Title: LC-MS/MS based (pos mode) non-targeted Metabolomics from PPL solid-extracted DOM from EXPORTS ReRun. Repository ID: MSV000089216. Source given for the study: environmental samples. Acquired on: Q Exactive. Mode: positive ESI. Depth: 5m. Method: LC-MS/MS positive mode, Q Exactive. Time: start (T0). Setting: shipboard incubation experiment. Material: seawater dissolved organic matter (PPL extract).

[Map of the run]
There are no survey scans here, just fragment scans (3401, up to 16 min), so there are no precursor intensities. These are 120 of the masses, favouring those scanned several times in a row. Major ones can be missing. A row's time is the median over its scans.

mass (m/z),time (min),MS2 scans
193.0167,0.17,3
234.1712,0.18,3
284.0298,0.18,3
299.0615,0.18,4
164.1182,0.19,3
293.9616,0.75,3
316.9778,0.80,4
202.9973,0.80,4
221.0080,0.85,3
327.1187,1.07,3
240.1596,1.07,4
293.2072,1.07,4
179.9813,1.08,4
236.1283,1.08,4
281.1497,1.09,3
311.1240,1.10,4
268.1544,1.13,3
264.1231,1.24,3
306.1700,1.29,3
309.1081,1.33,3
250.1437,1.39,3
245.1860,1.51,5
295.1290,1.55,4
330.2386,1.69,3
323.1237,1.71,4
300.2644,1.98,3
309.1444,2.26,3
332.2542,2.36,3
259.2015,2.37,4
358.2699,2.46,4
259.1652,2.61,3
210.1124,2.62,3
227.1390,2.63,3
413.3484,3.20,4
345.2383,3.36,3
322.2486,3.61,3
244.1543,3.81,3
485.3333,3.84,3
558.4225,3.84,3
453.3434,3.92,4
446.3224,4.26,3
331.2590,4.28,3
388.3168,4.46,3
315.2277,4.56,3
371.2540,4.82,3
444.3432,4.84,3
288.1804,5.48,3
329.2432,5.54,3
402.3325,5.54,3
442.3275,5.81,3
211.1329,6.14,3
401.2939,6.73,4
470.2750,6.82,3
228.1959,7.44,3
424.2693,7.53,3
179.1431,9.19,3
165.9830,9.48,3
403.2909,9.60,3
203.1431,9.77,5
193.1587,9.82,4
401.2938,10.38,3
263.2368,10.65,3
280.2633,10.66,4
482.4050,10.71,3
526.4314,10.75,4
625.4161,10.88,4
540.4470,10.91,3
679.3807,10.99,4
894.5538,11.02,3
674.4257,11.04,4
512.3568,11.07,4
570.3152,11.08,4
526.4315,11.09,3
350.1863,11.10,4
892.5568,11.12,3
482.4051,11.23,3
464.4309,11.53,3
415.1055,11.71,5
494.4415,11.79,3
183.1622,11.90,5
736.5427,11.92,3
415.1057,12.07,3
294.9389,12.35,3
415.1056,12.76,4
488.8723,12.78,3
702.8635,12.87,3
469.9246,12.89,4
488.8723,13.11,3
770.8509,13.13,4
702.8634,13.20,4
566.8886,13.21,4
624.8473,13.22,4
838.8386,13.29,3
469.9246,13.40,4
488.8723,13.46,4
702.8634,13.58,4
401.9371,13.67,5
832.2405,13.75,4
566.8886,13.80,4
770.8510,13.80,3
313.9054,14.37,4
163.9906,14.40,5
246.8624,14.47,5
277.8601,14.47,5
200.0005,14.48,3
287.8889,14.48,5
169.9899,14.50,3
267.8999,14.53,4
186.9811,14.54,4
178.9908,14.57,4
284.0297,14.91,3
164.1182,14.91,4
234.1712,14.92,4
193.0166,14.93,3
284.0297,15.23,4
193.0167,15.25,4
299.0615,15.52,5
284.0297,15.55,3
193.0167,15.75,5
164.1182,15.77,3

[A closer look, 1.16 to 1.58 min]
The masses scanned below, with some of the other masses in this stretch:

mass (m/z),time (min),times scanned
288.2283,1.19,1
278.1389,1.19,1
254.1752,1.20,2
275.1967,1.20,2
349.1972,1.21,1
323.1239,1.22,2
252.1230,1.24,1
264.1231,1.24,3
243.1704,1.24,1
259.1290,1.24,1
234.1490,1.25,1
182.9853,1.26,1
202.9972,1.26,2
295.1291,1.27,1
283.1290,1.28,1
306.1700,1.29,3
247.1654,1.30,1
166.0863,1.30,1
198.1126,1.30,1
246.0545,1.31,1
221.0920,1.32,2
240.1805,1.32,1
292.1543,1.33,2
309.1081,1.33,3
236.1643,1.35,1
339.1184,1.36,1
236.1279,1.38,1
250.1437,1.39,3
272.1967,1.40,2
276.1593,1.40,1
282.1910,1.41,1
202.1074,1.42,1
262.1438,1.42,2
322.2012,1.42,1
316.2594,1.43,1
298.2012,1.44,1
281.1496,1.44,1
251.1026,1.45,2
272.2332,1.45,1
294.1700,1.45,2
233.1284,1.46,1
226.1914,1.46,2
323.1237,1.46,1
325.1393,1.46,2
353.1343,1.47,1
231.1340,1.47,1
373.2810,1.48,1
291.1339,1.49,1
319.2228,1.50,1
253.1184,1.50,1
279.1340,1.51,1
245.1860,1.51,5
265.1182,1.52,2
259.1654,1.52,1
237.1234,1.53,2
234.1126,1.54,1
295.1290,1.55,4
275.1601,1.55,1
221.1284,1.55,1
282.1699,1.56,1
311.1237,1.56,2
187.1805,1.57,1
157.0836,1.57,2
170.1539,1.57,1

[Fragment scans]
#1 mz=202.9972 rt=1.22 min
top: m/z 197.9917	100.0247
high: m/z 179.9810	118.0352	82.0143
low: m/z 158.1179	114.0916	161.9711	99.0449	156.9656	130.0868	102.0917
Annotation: Reads as magnesium adduct ion (MgC4H7N2O4S+). (p = 0.50)

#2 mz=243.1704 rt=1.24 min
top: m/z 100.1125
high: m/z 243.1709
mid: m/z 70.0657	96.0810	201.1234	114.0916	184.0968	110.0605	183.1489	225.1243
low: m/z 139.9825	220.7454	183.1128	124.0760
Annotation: Likely formula C12H22N2O3 ([M+H]+, ion C12H23N2O3+). (p = 0.83).
Peaks:
  243.1709: C12H23N2O3+ (precursor)
  201.1234: C9H17N2O3+ (loss of C3H6)
  184.0968: C9H14NO3+ (loss of C3H9N)
  183.1489: C10H19N2O+ (loss of C2H4O2)
  183.1128: C9H15N2O2+ (loss of C3H8O)
  114.0916: C6H12NO+
  110.0605: C6H8NO+
  100.1125: C6H14N+
  96.0810: C6H10N+
  70.0657: C4H8N+

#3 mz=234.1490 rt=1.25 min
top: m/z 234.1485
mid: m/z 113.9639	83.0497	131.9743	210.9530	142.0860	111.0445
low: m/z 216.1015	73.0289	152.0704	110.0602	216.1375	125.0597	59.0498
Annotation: Ion formula C14H20NO2+; adduct and structure open. This scan alone may not settle the call. (p = 0.96).
Peaks:
  234.1485: C14H20NO2+ (precursor)
  152.0704: C8H10NO2+ (loss of C6H10)
  142.0860: C7H12NO2+ (loss of C7H8)
  125.0597: C7H9O2+
  111.0445: C6H7O2+
  110.0602: C6H8NO+
  83.0497: C5H7O+
  73.0289: C3H5O2+
  59.0498: C3H7O+

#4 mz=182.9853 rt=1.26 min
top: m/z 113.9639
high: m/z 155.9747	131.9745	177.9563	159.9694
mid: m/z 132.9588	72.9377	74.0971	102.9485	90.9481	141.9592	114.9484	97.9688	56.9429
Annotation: Likely inorganic or metal-containing ion. (p = 0.80)

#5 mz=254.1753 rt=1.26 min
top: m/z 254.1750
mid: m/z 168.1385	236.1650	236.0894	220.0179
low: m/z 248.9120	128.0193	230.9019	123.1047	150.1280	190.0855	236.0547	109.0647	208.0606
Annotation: Best ion formula, uncertain: C14H24NO3+. This scan alone may not settle the call. (p = 0.90).
Peaks:
  254.1750: C14H24NO3+ (precursor)
  236.1650: C14H22NO2+ (loss of H2O)
  168.1385: C10H18NO+ (loss of C4H6O2)
  150.1280: C10H16N+
  109.0647: C7H9O+

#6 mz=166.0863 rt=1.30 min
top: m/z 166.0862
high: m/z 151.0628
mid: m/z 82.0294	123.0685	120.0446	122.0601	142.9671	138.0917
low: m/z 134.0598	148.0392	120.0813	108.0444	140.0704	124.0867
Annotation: Ion formula C9H12NO2+; adduct and structure open. (p = 1.00).
Peaks:
  166.0862: C9H12NO2+ (precursor)
  151.0628: C8H9NO2+•
  140.0704: C7H10NO2+ (loss of C2H2)
  138.0917: C8H12NO+ (loss of CO)
  134.0598: C8H8NO+ (loss of CH4O)
  123.0685: C7H9NO+•
  122.0601: C7H8NO+ (loss of C2H4O)
  120.0813: C8H10N+ (loss of CH2O2)
  120.0446: C7H6NO+ (loss of C2H6O)
  108.0444: C6H6NO+ (loss of C3H6O)
  82.0294: C4H4NO+ (loss of C5H8O)

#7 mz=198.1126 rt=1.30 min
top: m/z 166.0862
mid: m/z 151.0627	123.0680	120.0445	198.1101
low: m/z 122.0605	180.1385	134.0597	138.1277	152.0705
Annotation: Likely formula C10H15NO3 ([M+H]+, ion C10H16NO3+). (p = 0.98).
Peaks:
  166.0862: C9H12NO2+ (loss of CH4O)
  151.0627: C8H9NO2+•
  122.0605: C7H8NO+ (loss of C3H8O2)
  120.0445: C7H6NO+

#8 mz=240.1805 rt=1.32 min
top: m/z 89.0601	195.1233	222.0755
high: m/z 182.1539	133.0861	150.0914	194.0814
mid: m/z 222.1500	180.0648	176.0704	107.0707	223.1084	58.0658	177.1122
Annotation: Best ion formula, uncertain: C10H26NO5+.

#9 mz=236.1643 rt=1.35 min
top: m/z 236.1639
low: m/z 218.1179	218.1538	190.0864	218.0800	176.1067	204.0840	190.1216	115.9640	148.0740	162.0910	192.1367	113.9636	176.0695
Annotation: Best ion formula, uncertain: C14H22NO2+.

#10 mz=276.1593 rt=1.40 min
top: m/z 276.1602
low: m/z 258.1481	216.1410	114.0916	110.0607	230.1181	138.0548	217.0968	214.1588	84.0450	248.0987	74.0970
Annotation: Best ion formula, uncertain: C16H22NO3+. (p = 0.77).
Peaks:
  276.1602: C16H22NO3+ (precursor)
  230.1181: C14H16NO2+ (loss of C2H6O)
  214.1588: C15H20N+ (loss of CH2O3)
  138.0548: C7H8NO2+
  114.0916: C6H12NO+
  110.0607: C6H8NO+
  84.0450: C4H6NO+
  74.0970: C4H12N+
Possible structures for C16H21NO3 [M+H]+ (probability):
  Annotine, CC12CC34C5CCCN3CC=CC4(O)C1CC5OC2=O, p=0.22
  C=CCN1C(=O)C2C3CC(C2C1=O)C1(CCCC)OC31, p=0.08
  C=CCN1C(=O)C2C3CC(C2C1=O)C1(CC(C)C)OC31, p=0.04
  not listed, p=0.66

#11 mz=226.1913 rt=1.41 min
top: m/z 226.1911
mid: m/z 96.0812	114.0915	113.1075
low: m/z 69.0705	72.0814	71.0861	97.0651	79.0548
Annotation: Likely formula C12H23N3O ([M+H]+, ion C12H24N3O+). (p = 0.76).
Peaks:
  226.1911: C12H24N3O+ (precursor)
  114.0915: C6H12NO+
  113.1075: C6H13N2+
  97.0651: C6H9O+
  96.0812: C6H10N+
  72.0814: C4H10N+
  71.0861: C5H11+
  69.0705: C5H9+

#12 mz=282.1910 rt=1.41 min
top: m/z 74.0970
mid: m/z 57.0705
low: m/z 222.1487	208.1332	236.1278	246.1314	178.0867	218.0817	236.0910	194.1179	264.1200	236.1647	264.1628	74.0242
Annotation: Best ion formula, uncertain: C12H28NO6+. The call may need more than this one scan. (p = 0.67).
Peaks:
  57.0705: C4H9+

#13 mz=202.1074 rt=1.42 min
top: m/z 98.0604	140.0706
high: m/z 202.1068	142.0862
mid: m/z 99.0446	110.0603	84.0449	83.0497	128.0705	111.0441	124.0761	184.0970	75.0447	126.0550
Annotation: Ion formula C9H16NO4+; adduct and structure open. (p = 1.00).
Peaks:
  202.1068: C9H16NO4+ (precursor)
  184.0970: C9H14NO3+ (loss of H2O)
  142.0862: C7H12NO2+ (loss of C2H4O2)
  140.0706: C7H10NO2+ (loss of C2H6O2)
  128.0705: C6H10NO2+ (loss of C3H6O2)
  126.0550: C6H8NO2+ (loss of C3H8O2)
  124.0761: C7H10NO+ (loss of C2H6O3)
  111.0441: C6H7O2+ (loss of C3H9NO2)
  110.0603: C6H8NO+ (loss of C3H8O3)
  99.0446: C5H7O2+
  98.0604: C5H8NO+
  84.0449: C4H6NO+
  83.0497: C5H7O+
  75.0447: C3H7O2+

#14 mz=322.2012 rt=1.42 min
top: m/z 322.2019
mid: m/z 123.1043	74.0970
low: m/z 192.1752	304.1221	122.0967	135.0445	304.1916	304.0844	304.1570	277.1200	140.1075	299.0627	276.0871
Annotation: Best ion formula, uncertain: C18H28NO4+. (p = 0.80).
Peaks:
  322.2019: C18H28NO4+ (precursor)
  304.1916: C18H26NO3+ (loss of H2O)
  192.1752: C13H22N+
  140.1075: C8H14NO+
  135.0445: C8H7O2+
  122.0967: C8H12N+
  74.0970: C4H12N+

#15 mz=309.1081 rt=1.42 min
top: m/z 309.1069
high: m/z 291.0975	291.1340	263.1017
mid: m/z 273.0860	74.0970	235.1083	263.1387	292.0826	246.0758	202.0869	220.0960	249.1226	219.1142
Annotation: Losses from the precursor: NH3 to 292.0826, H2O to 291.0975, C2H2O3 to 235.1083. By mass alone: 74.0970 C4H12N+. No confident formula. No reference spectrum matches.

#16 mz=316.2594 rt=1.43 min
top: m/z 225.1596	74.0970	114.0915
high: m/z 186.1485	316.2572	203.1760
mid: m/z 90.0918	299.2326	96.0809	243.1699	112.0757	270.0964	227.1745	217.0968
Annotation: Losses from the precursor: NH3 to 299.2326. Candidate ion formulas, none certain: C16H34N3O3+, score 0.74. The first would be C16H33N3O3 as [M+H]+. If C16H34N3O3+: peaks explained: 203.1760 C10H23N2O2+, 186.1485 C10H20NO2+, 114.0915 C6H12NO+, 112.0757 C6H10NO+, 96.0809 C6H10N+, 90.0918 C4H12NO+, 74.0970 C4H12N+. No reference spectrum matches.

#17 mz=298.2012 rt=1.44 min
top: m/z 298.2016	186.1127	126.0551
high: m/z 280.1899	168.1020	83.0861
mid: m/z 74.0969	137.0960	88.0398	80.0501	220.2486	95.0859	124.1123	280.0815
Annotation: Ion formula C16H28NO4+; adduct and structure open. (p = 1.00).
Peaks:
  298.2016: C16H28NO4+ (precursor)
  186.1127: C9H16NO3+
  168.1020: C9H14NO2+
  137.0960: C9H13O+
  126.0551: C6H8NO2+
  124.1123: C8H14N+
  95.0859: C7H11+
  88.0398: C3H6NO2+
  83.0861: C6H11+
  80.0501: C5H6N+
  74.0969: C4H12N+

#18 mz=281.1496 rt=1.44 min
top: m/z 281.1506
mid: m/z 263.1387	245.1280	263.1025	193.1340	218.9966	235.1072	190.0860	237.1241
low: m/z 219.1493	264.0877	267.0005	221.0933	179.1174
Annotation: Ion formula C14H21N2O4+; adduct and structure open.

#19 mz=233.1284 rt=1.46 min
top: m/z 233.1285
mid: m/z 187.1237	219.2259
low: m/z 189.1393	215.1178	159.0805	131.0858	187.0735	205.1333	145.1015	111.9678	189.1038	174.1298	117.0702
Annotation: Likely formula C13H16N2O2 ([M+H]+, ion C13H17N2O2+). (p = 0.72).
Peaks:
  233.1285: C13H17N2O2+ (precursor)
  215.1178: C13H15N2O+ (loss of H2O)
  205.1333: C12H17N2O+ (loss of CO)
  189.1393: C12H17N2+ (loss of CO2)
  187.1237: C12H15N2+ (loss of CH2O2)
  159.0805: C11H11O+ (loss of C2H6N2O)
  145.1015: C11H13+ (loss of C2H4N2O2)
  131.0858: C10H11+
  117.0702: C9H9+

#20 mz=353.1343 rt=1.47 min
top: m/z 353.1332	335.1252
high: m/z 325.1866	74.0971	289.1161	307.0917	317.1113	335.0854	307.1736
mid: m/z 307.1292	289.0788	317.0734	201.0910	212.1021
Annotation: Best ion formula, uncertain: C16H21N2O7+. (p = 0.59).
Peaks:
  353.1332: C16H21N2O7+ (precursor)
  335.1252: C16H19N2O6+ (loss of H2O)
  307.1292: C15H19N2O5+ (loss of CH2O2)
  289.1161: C12H19NO7+•
  201.0910: C13H13O2+
  74.0971: C4H12N+

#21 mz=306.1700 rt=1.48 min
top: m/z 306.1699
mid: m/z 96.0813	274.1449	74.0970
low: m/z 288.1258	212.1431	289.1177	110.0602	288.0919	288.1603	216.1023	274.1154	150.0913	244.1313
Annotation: Tentatively COC1CC=C2CCN3CCCC4(O)COC(=O)C=C4C23C1 (C17H23NO4, [M+H]+). (p = 0.60).
Peaks:
  306.1699: C17H24NO4+ (precursor)
  288.1603: C17H22NO3+ (loss of H2O)
  274.1449: C16H20NO3+ (loss of CH4O)
  216.1023: C13H14NO2+ (loss of C4H10O2)
  212.1431: C15H18N+ (loss of C2H6O4)
  150.0913: C9H12NO+
  110.0602: C6H8NO+
  96.0813: C6H10N+
  74.0970: C4H12N+
Possible structures for C17H23NO4 [M+H]+ (probability):
  COC1CC=C2CCN3CCCC4(O)COC(=O)C=C4C23C1, p=0.60
  COC1CC=C2CCN3CCCC4(CO)OC(=O)C=C4C23C1, p=0.12
  not listed, p=0.28

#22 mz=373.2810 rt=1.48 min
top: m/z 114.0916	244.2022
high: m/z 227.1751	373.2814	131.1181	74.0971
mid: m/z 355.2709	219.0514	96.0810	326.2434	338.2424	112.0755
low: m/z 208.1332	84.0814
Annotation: Likely formula C18H36N4O4 ([M+H]+, ion C18H37N4O4+). (p = 0.88).
Peaks:
  373.2814: C18H37N4O4+ (precursor)
  355.2709: C18H35N4O3+ (loss of H2O)
  244.2022: C12H26N3O2+
  227.1751: C12H23N2O2+
  131.1181: C6H15N2O+
  114.0916: C6H12NO+
  112.0755: C6H10NO+
  96.0810: C6H10N+
  84.0814: C5H10N+
  74.0971: C4H12N+

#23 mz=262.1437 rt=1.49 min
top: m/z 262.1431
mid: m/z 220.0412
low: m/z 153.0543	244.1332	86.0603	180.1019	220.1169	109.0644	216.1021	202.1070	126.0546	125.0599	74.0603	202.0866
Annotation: Best ion formula, uncertain: C15H20NO3+. (p = 0.77).
Peaks:
  262.1431: C15H20NO3+ (precursor)
  244.1332: C15H18NO2+ (loss of H2O)
  216.1021: C13H14NO2+ (loss of C2H6O)
  202.0866: C12H12NO2+ (loss of C3H8O)
  180.1019: C10H14NO2+ (loss of C5H6O)
  153.0543: C8H9O3+
  126.0546: C6H8NO2+
  125.0599: C7H9O2+
  109.0644: C7H9O+
  86.0603: C4H8NO+
  74.0603: C3H8NO+

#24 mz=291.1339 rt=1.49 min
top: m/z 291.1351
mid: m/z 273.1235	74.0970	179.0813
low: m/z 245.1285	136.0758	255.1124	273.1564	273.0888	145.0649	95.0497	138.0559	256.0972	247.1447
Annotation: Ion formula C15H19N2O4+; adduct and structure open. (p = 0.95).
Peaks:
  291.1351: C15H19N2O4+ (precursor)
  273.1235: C15H17N2O3+ (loss of H2O)
  256.0972: C15H14NO3+ (loss of H2O + NH3)
  247.1447: C14H19N2O2+ (loss of CO2)
  245.1285: C14H17N2O2+ (loss of CH2O2)
  179.0813: C9H11N2O2+
  145.0649: C10H9O+
  138.0559: C7H8NO2+
  136.0758: C8H10NO+
  95.0497: C6H7O+
  74.0970: C4H12N+

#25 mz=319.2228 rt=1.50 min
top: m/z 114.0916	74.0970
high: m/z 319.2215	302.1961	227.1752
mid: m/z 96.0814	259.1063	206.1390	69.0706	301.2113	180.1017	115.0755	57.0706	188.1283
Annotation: Losses from the precursor: NH3 to 302.1961. Candidate ion formulas, none certain: C15H31N2O5+, score 0.96. The first would be C15H30N2O5 as [M+H]+. If C15H31N2O5+: assigned product ions: 302.1961 C15H28NO5+, 227.1752 C12H23N2O2+, 206.1390 C9H20NO4+, 188.1283 C9H18NO3+, 115.0755 C6H11O2+, 114.0916 C6H12NO+, 96.0814 C6H10N+, 74.0970 C4H12N+, 69.0706 C5H9+, 57.0706 C4H9+. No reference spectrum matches.

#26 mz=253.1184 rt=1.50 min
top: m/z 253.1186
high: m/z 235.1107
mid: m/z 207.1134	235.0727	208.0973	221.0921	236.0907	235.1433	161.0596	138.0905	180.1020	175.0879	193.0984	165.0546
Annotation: Likely formula C12H16N2O4 ([M+H]+, ion C12H17N2O4+). (p = 0.77).
Peaks:
  253.1186: C12H17N2O4+ (precursor)
  221.0921: C11H13N2O3+ (loss of CH4O)
  208.0973: C11H14NO3+ (loss of CH3NO)
  207.1134: C11H15N2O2+ (loss of CH2O2)
  193.0984: C10H13N2O2+ (loss of C2H4O2)
  180.1020: C10H14NO2+ (loss of C2H3NO2)
  175.0879: C10H11N2O+ (loss of C2H6O3)
  165.0546: C9H9O3+ (loss of C3H8N2O)
  161.0596: C10H9O2+ (loss of C2H8N2O2)
Possible structures for C12H16N2O4 [M+H]+ (probability):
  CN1C(=O)NC(=O)C(C)(C2=CC(O)CCC2)C1=O, p=0.20
  CCC1(C2=CC(O)CCC2)C(=O)NC(=O)NC1=O, p=0.06
  CC1CCC=C(CC(N)C(=O)O)c2c1o[nH]c2=O, p=0.05
  not listed, p=0.69

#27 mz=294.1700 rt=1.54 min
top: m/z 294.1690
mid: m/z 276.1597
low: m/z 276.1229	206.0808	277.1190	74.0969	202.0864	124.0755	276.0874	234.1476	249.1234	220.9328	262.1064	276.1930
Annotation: Best ion formula, uncertain: C16H24NO4+.

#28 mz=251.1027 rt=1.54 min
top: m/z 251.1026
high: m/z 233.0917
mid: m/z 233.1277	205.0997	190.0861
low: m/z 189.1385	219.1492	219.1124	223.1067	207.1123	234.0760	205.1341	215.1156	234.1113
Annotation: Ion formula C12H15N2O4+; adduct and structure open. (p = 0.98).
Peaks:
  251.1026: C12H15N2O4+ (precursor)
  234.0760: C12H12NO4+ (loss of NH3)
  233.0917: C12H13N2O3+ (loss of H2O)
  190.0861: C11H12NO2+ (loss of CH3NO2)

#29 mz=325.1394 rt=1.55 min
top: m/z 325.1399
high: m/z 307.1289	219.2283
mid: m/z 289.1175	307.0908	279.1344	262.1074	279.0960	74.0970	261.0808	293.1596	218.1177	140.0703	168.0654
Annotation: Best ion formula, uncertain: C15H21N2O6+. (p = 0.85).
Peaks:
  325.1399: C15H21N2O6+ (precursor)
  307.1289: C15H19N2O5+ (loss of H2O)
  279.1344: C14H19N2O4+ (loss of CH2O2)
  262.1074: C14H16NO4+ (loss of CH5NO2)
  218.1177: C13H16NO2+
  168.0654: C8H10NO3+
  140.0703: C7H10NO2+
  74.0970: C4H12N+

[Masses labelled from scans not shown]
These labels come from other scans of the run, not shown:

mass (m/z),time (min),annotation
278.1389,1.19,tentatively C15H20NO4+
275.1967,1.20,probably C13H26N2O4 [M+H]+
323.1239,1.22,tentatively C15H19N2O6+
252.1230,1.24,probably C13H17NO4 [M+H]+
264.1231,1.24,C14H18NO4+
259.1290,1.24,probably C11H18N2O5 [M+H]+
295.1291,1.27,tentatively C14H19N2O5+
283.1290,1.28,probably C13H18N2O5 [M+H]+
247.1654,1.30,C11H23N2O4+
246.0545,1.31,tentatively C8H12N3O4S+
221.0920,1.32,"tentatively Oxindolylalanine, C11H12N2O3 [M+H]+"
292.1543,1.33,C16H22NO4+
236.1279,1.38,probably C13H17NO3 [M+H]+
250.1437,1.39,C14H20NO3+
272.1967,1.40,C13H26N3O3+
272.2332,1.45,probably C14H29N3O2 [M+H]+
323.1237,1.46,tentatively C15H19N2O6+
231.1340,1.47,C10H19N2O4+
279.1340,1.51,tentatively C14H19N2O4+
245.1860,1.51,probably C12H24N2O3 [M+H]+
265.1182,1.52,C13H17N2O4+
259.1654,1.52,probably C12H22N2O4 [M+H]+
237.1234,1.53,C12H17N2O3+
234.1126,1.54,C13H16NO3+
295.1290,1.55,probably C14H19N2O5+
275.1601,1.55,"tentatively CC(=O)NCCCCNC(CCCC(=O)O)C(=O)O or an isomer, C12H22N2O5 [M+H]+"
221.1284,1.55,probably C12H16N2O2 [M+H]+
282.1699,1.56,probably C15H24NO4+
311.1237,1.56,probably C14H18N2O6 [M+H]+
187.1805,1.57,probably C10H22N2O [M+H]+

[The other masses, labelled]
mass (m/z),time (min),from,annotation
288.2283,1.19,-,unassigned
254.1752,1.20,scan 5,tentatively C14H24NO3+
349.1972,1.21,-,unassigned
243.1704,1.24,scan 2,probably C12H22N2O3 [M+H]+
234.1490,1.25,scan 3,probably C14H20NO2+
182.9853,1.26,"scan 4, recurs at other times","probably an inorganic or metal-containing ion (perhaps background, or a peak's tail)"
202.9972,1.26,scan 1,probably a magnesium adduct ion
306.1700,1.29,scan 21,"tentatively COC1CC=C2CCN3CCCC4(O)COC(=O)C=C4C23C1, C17H23NO4 [M+H]+"
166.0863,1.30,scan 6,C9H12NO2+
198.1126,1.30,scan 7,probably C10H15NO3 [M+H]+
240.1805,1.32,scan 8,tentatively C10H26NO5+
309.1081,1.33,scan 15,unassigned
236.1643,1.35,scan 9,tentatively C14H22NO2+
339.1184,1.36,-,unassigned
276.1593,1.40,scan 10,tentatively C16H22NO3+
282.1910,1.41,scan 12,tentatively C12H28NO6+
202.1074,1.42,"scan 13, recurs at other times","C9H16NO4+ (perhaps background, or a peak's tail)"
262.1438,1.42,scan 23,tentatively C15H20NO3+
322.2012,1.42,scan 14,tentatively C18H28NO4+
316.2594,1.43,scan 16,unassigned
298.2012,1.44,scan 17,C16H28NO4+
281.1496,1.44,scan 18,probably C14H21N2O4+
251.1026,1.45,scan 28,C12H15N2O4+
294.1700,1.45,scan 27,tentatively C16H24NO4+
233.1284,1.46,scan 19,probably C13H16N2O2 [M+H]+
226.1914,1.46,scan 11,probably C12H23N3O [M+H]+
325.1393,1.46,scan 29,tentatively C15H21N2O6+
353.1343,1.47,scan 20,tentatively C16H21N2O7+
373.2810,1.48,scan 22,probably C18H36N4O4 [M+H]+
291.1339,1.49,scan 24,C15H19N2O4+
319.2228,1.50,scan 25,unassigned
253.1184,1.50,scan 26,probably C12H16N2O4 [M+H]+
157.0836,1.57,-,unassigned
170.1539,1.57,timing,probably [M+H-NH3]+ of the molecule that gives 187.1805 (C10H22N2O)

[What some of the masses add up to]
- At 1.57 min, 2 masses probably come from one molecule, C10H22N2O: 187.1805 [M+H]+ and 170.1539 [M+H-NH3]+.